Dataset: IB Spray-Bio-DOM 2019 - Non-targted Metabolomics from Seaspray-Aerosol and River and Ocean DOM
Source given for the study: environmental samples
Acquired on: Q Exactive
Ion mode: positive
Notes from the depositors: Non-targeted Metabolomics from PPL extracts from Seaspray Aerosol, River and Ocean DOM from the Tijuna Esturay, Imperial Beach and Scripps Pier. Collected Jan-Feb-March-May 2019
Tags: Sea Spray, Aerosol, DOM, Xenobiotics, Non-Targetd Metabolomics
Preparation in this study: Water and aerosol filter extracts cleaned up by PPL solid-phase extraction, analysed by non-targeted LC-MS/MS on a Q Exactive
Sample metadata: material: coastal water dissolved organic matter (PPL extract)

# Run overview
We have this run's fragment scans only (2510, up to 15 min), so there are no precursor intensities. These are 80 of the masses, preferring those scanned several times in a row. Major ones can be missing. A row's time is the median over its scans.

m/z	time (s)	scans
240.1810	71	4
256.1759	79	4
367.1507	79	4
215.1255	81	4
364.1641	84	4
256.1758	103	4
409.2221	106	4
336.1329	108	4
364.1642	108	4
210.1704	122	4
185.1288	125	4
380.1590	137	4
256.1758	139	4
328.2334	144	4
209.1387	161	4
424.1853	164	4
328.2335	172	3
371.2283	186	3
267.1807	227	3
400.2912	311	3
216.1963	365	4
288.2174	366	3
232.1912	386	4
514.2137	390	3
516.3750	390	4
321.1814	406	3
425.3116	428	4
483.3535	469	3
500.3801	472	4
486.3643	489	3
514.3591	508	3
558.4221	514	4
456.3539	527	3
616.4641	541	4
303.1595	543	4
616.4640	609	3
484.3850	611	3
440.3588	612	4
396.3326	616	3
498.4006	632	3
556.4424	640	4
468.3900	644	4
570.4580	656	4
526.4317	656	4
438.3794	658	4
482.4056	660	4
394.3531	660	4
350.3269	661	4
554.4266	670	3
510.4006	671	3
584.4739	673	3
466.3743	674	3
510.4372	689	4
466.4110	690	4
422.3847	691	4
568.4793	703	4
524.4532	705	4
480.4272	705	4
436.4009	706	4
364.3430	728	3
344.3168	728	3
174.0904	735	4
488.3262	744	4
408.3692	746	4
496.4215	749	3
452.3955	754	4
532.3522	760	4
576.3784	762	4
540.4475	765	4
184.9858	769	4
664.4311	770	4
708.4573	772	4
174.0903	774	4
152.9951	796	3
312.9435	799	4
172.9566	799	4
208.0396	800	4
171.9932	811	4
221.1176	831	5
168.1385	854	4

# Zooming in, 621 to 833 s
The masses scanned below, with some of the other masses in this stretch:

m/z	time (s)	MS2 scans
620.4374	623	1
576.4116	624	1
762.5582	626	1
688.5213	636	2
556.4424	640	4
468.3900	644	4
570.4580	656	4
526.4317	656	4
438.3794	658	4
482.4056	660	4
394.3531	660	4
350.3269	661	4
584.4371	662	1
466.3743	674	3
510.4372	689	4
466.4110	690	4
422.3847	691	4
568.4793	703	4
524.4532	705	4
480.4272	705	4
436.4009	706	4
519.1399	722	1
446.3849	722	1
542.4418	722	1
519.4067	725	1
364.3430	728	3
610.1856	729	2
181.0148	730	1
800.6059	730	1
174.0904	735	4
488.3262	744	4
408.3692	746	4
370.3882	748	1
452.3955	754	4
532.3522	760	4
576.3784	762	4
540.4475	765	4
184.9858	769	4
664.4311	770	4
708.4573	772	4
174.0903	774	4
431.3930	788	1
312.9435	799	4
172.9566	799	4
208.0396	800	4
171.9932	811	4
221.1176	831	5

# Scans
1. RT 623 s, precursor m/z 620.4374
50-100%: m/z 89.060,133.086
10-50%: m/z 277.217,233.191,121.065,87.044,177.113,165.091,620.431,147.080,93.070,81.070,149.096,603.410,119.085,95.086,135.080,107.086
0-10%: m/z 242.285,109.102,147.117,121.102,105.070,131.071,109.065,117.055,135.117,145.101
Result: Likely formula C32H58O10 ([M+NH4]+, ion C32H62NO10+).
Peak formulas, by exact mass:
  81.070 = C6H9+
  87.044 = C4H7O2+
  89.060 = C4H9O2+
  93.070 = C7H9+
  95.086 = C7H11+
  105.070 = C8H9+
  107.086 = C8H11+
  109.065 = C7H9O+
  109.102 = C8H13+
  117.055 = C5H9O3+
  119.085 = C9H11+
  121.065 = C8H9O+
  121.102 = C9H13+
  131.071 = C6H11O3+
  135.080 = C9H11O+
  135.117 = C10H15+
  145.101 = C11H13+
  147.080 = C10H11O+
  147.117 = C11H15+
  149.096 = C10H13O+
  165.091 = C10H13O2+
  177.113 = C8H17O4+
  233.191 = C16H25O+
  242.285 = C16H36N+
  277.217 = C18H29O2+
  603.410 = C32H59O10+ (loss of NH3)
  620.431 = C32H62NO10+ precursor
Ranked candidates for C32H58O10 [M+NH4]+:
  Igepal CA, CC(C)(C)CC(C)(C)c1ccc(OCCOCCOCCOCCOCCOCCOCCOCCOCCO)cc1, p=0.48
  CCCCCCCCc1ccc(OCCOCCOCCOCCOCCOCCOCCOCCOCCO)cc1, p=0.10
  none of these, p=0.42

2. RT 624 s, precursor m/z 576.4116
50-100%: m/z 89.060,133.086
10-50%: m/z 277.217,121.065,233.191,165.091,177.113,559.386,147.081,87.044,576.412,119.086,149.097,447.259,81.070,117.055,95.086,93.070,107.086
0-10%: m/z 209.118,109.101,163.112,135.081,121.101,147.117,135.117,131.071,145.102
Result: Likely formula C30H54O9 ([M+NH4]+, ion C30H58NO9+).
Peak formulas, by exact mass:
  81.070 = C6H9+
  87.044 = C4H7O2+
  89.060 = C4H9O2+
  93.070 = C7H9+
  95.086 = C7H11+
  107.086 = C8H11+
  109.101 = C8H13+
  117.055 = C5H9O3+
  119.086 = C9H11+
  121.065 = C8H9O+
  121.101 = C9H13+
  131.071 = C6H11O3+
  135.081 = C9H11O+
  135.117 = C10H15+
  145.102 = C11H13+
  147.081 = C10H11O+
  147.117 = C11H15+
  149.097 = C10H13O+
  163.112 = C11H15O+
  165.091 = C10H13O2+
  177.113 = C8H17O4+
  209.118 = C12H17O3+
  233.191 = C16H25O+
  277.217 = C18H29O2+
  447.259 = C22H39O9+
  559.386 = C30H55O9+ (loss of NH3)
  576.412 = C30H58NO9+ precursor
Ranked candidates for C30H54O9 [M+NH4]+:
  Anapoe-X-114, CC(C)(C)CC(C)(C)c1ccc(OCCOCCOCCOCCOCCOCCOCCOCCO)cc1, p=0.53
  CCCCCCCCc1ccc(OCCOCCOCCOCCOCCOCCOCCOCCO)cc1, p=0.11
  none of these, p=0.36

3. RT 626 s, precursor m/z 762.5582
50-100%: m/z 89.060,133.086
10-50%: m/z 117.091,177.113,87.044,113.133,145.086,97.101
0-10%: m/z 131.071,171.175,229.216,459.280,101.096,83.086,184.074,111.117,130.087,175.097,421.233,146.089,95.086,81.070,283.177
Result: Likely formula C37H76O14 ([M+NH4]+, ion C37H80NO14+). Class: Organooxygen compounds.
Peak formulas, by exact mass:
  83.086 = C6H11+
  87.044 = C4H7O2+
  89.060 = C4H9O2+
  97.101 = C7H13+
  101.096 = C6H13O+
  111.117 = C8H15+
  113.133 = C8H17+
  117.091 = C6H13O2+
  131.071 = C6H11O3+
  145.086 = C7H13O3+
  171.175 = C11H23O+
  175.097 = C8H15O4+
  177.113 = C8H17O4+
  229.216 = C14H29O2+
  459.280 = C20H43O11+
Ranked candidates for C37H76O14 [M+NH4]+:
  CCCCCCCCOCC(C)OCC(C)OCC(C)OCCOCCOCCOCCOCCOCCOCCOCCOCCOCCO (in silico), p=0.17
  CCCCCCCCCCCOCCOCCOCCOCCOCCOCCOCCOCCOCCOCCOCCOCCOCCO, p=0.04
  none of these, p=0.79

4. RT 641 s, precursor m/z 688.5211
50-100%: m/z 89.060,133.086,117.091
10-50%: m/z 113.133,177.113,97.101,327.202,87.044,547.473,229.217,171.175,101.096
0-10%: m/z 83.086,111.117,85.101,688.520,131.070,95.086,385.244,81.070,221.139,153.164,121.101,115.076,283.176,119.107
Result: Likely formula C34H70O12 ([M+NH4]+, ion C34H74NO12+). Class: Organooxygen compounds.
Peak formulas, by exact mass:
  81.070 = C6H9+
  83.086 = C6H11+
  85.101 = C6H13+
  87.044 = C4H7O2+
  89.060 = C4H9O2+
  95.086 = C7H11+
  97.101 = C7H13+
  101.096 = C6H13O+
  111.117 = C8H15+
  113.133 = C8H17+
  117.091 = C6H13O2+
  131.070 = C6H11O3+
  171.175 = C11H23O+
  177.113 = C8H17O4+
  229.217 = C14H29O2+
  327.202 = C14H31O8+
  385.244 = C17H37O9+
  688.520 = C34H74NO12+ precursor
Ranked candidates for C34H70O12 [M+NH4]+:
  CCCCCCCCOCC(C)OCC(C)OCC(C)OCC(C)OCCOCCOCCOCCOCCOCCOCCO (in silico), p=0.17
  none of these, p=0.83

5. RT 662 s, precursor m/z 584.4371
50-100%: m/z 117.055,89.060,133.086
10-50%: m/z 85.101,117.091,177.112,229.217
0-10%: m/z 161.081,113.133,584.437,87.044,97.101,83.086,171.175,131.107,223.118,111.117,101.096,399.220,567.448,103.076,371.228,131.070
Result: Likely formula C29H58O10 ([M+NH4]+, ion C29H62NO10+).
Peak formulas, by exact mass:
  83.086 = C6H11+
  85.101 = C6H13+
  87.044 = C4H7O2+
  89.060 = C4H9O2+
  97.101 = C7H13+
  101.096 = C6H13O+
  111.117 = C8H15+
  113.133 = C8H17+
  117.055 = C5H9O3+
  117.091 = C6H13O2+
  131.107 = C7H15O2+
  161.081 = C7H13O4+
  171.175 = C11H23O+
  177.112 = C8H17O4+
  223.118 = C9H19O6+
  229.217 = C14H29O2+
  584.437 = C29H62NO10+ precursor
Ranked candidates for C29H58O10 [M+NH4]+:
  CCCCCCCCCCCCOCCOCCOCCOCCOCCOCCOCCOCC(=O)OC, p=0.18
  CCCCCCCCCCOCCOCCOCCOCCOCCOCCOCCOCCC(=O)OCC, p=0.14
  none of these, p=0.68

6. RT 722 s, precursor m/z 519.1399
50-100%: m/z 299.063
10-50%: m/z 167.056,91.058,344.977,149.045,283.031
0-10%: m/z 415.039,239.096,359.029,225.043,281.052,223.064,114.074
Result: Reads as siloxane background ion.

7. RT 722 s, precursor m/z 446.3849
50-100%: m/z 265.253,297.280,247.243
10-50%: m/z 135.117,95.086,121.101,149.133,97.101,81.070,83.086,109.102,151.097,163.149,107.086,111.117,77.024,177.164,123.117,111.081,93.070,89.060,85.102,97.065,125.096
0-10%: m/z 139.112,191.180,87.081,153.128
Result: Best ion formula, uncertain: C25H52NO5+. This ion alone may not settle the call.
Peak formulas, by exact mass:
  77.024 = C2H5O3+
  81.070 = C6H9+
  83.086 = C6H11+
  85.102 = C6H13+
  87.081 = C5H11O+
  93.070 = C7H9+
  95.086 = C7H11+
  97.065 = C6H9O+
  97.101 = C7H13+
  107.086 = C8H11+
  109.102 = C8H13+
  111.081 = C7H11O+
  111.117 = C8H15+
  121.101 = C9H13+
  123.117 = C9H15+
  125.096 = C8H13O+
  135.117 = C10H15+
  139.112 = C9H15O+
  149.133 = C11H17+
  151.097 = C6H15O4+
  153.128 = C10H17O+
  163.149 = C12H19+
  177.164 = C13H21+
  191.180 = C14H23+
  297.280 = C19H37O2+

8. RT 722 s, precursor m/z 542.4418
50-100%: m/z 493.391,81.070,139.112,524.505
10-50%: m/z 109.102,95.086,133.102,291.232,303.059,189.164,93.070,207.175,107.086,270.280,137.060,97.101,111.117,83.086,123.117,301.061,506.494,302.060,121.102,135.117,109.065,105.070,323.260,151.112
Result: Formula candidates: C31H60NO6+ 0.78. The first would be C31H56O6 as [M+NH4]+. If C31H60NO6+: fragments: 493.391 C30H53O5+, 291.232 C19H31O2+, 270.280 C17H36NO+, 207.175 C14H23O+, 189.164 C14H21+, 151.112 C10H15O+, 139.112 C9H15O+, 137.060 C8H9O2+, 135.117 C10H15+, 123.117 C9H15+, 121.102 C9H13+, 111.117 C8H15+, 109.102 C8H13+, 109.065 C7H9O+, 107.086 C8H11+, 105.070 C8H9+, 97.101 C7H13+, 95.086 C7H11+, 93.070 C7H9+, 83.086 C6H11+, 81.070 C6H9+.

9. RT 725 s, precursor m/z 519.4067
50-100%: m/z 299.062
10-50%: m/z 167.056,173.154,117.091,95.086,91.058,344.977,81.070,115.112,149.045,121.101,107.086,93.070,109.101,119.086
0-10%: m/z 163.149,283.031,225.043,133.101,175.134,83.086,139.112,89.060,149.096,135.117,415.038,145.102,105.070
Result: Reads as siloxane background ion. This scan alone may not settle the call.

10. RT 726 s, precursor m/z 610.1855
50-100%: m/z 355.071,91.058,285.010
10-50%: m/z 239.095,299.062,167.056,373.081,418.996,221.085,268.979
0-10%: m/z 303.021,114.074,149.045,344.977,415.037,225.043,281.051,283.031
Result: Reads as siloxane background ion.

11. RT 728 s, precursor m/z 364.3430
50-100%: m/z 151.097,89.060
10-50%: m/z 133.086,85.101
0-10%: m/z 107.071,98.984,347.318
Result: [M+NH4]+ of C20H42O4; a weak lead is 2-[2-(2-tetradecoxyethoxy)ethoxy]ethanol, CCCCCCCCCCCCCCOCCOCCOCCO or something close to it. Class: Organooxygen compounds.
Peak formulas, by exact mass:
  85.101 = C6H13+
  107.071 = C4H11O3+
  151.097 = C6H15O4+
Ranked candidates for C20H42O4 [M+NH4]+:
  2-[2-(2-tetradecoxyethoxy)ethoxy]ethanol, CCCCCCCCCCCCCCOCCOCCOCCO, p=0.36
  none of these, p=0.64

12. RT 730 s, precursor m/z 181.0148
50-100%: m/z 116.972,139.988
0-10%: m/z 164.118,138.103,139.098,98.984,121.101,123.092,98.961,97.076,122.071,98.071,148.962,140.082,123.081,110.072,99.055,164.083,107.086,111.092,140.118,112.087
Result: Likely nickel adduct ion: NiC6H9N3+.

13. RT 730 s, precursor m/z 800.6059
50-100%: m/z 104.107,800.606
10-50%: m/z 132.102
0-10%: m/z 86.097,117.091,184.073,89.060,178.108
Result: Best ion formula, uncertain: C48H82NO8+.
Peak formulas, by exact mass:
  86.097 = C5H12N+
  104.107 = C5H14NO+
  117.091 = C6H13O2+
  132.102 = C6H14NO2+
  800.606 = C48H82NO8+ precursor

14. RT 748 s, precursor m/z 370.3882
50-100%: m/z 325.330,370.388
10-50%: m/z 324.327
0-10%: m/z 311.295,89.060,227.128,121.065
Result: Composition C23H49N2O+; not identified further. What was isolated is the M+1 isotope of that ion.

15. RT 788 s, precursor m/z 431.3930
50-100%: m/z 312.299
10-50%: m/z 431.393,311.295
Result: Best ion formula, uncertain: C25H52NO4+. What was isolated is the M+1 isotope of that ion.

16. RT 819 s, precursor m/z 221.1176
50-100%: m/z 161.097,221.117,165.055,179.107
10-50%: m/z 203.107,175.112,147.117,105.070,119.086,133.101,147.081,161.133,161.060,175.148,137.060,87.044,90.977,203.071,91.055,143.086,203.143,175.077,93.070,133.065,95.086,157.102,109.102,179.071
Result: Composition C13H17O3+; not identified further. This scan alone may not settle the call.
Peak formulas, by exact mass:
  87.044 = C4H7O2+
  91.055 = C7H7+
  93.070 = C7H9+
  95.086 = C7H11+
  105.070 = C8H9+
  109.102 = C8H13+
  119.086 = C9H11+
  133.065 = C9H9O+ (loss of C4H8O2)
  137.060 = C8H9O2+ (loss of C5H8O)
  143.086 = C11H11+ (loss of C2H6O3)
  147.081 = C10H11O+ (loss of C3H6O2)
  147.117 = C11H15+ (loss of C2H2O3)
  157.102 = C12H13+ (loss of CH2O2 + H2O)
  161.060 = C10H9O2+ (loss of C3H8O)
  161.097 = C11H13O+ (loss of C2H4O2)
  165.055 = C9H9O3+ (loss of C4H8)
  175.112 = C12H15O+ (loss of CH2O2)
  179.071 = C10H11O3+ (loss of C3H6)
  179.107 = C11H15O2+ (loss of C2H2O)
  203.107 = C13H15O2+ (loss of H2O)
  221.117 = C13H17O3+ precursor

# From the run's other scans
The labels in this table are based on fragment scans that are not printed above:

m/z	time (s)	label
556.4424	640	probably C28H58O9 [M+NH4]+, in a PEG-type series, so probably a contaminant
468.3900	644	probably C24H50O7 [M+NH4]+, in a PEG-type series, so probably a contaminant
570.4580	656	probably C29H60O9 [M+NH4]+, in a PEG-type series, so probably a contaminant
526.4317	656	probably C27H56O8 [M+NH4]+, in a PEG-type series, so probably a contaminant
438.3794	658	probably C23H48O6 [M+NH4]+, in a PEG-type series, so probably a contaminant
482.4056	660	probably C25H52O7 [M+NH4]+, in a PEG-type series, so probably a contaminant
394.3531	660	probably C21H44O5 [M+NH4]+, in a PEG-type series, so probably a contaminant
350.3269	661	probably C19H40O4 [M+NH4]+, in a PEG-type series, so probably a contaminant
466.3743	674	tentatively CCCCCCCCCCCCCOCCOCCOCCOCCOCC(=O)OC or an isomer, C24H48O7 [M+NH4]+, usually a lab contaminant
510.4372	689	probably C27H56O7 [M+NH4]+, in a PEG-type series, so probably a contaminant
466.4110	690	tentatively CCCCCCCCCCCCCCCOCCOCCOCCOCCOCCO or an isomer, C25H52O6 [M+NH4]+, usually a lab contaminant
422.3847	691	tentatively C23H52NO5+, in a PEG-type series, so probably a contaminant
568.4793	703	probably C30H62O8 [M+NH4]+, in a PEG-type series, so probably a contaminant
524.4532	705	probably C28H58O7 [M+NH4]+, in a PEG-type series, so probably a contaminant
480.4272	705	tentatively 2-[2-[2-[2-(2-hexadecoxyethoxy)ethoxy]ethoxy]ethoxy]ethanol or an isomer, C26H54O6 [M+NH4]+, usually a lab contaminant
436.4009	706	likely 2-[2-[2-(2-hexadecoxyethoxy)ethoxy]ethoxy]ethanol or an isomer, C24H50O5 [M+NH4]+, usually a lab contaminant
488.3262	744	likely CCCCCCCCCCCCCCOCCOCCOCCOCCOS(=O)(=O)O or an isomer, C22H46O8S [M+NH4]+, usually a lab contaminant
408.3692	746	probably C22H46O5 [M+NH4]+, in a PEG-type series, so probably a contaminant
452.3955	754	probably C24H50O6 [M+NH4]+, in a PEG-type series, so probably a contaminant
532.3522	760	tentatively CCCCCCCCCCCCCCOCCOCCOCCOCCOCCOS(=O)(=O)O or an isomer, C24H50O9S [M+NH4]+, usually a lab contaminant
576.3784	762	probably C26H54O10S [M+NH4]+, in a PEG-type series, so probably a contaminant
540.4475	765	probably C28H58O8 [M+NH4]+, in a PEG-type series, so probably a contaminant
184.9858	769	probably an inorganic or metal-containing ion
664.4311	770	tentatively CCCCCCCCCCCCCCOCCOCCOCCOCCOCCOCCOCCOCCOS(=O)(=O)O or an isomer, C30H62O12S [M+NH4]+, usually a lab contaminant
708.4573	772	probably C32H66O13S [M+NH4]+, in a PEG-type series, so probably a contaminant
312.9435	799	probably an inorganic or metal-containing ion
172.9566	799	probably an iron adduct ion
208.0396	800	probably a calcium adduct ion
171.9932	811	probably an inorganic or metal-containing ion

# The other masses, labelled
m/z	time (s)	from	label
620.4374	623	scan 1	probably C32H58O10 [M+NH4]+
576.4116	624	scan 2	probably C30H54O9 [M+NH4]+
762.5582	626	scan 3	probably C37H76O14 [M+NH4]+, in a PEG-type series, so probably a contaminant
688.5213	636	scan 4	probably C34H70O12 [M+NH4]+, in a PEG-type series, so probably a contaminant
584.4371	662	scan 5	probably C29H58O10 [M+NH4]+, in a PEG-type series, so probably a contaminant
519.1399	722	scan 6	probably a siloxane background ion
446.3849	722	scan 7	tentatively C25H52NO5+
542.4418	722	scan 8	unknown
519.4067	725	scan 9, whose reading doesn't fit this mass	unknown
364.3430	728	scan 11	tentatively 2-[2-(2-tetradecoxyethoxy)ethoxy]ethanol or an isomer, C20H42O4 [M+NH4]+, usually a lab contaminant
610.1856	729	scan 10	probably a siloxane background ion
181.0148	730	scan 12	probably a nickel adduct ion
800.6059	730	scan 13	tentatively C48H82NO8+
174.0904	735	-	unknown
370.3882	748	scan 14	perhaps an isotope peak of C23H49N2O+
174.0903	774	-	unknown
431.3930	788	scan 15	perhaps an isotope peak of C25H52NO4+
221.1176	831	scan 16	probably C13H17O3+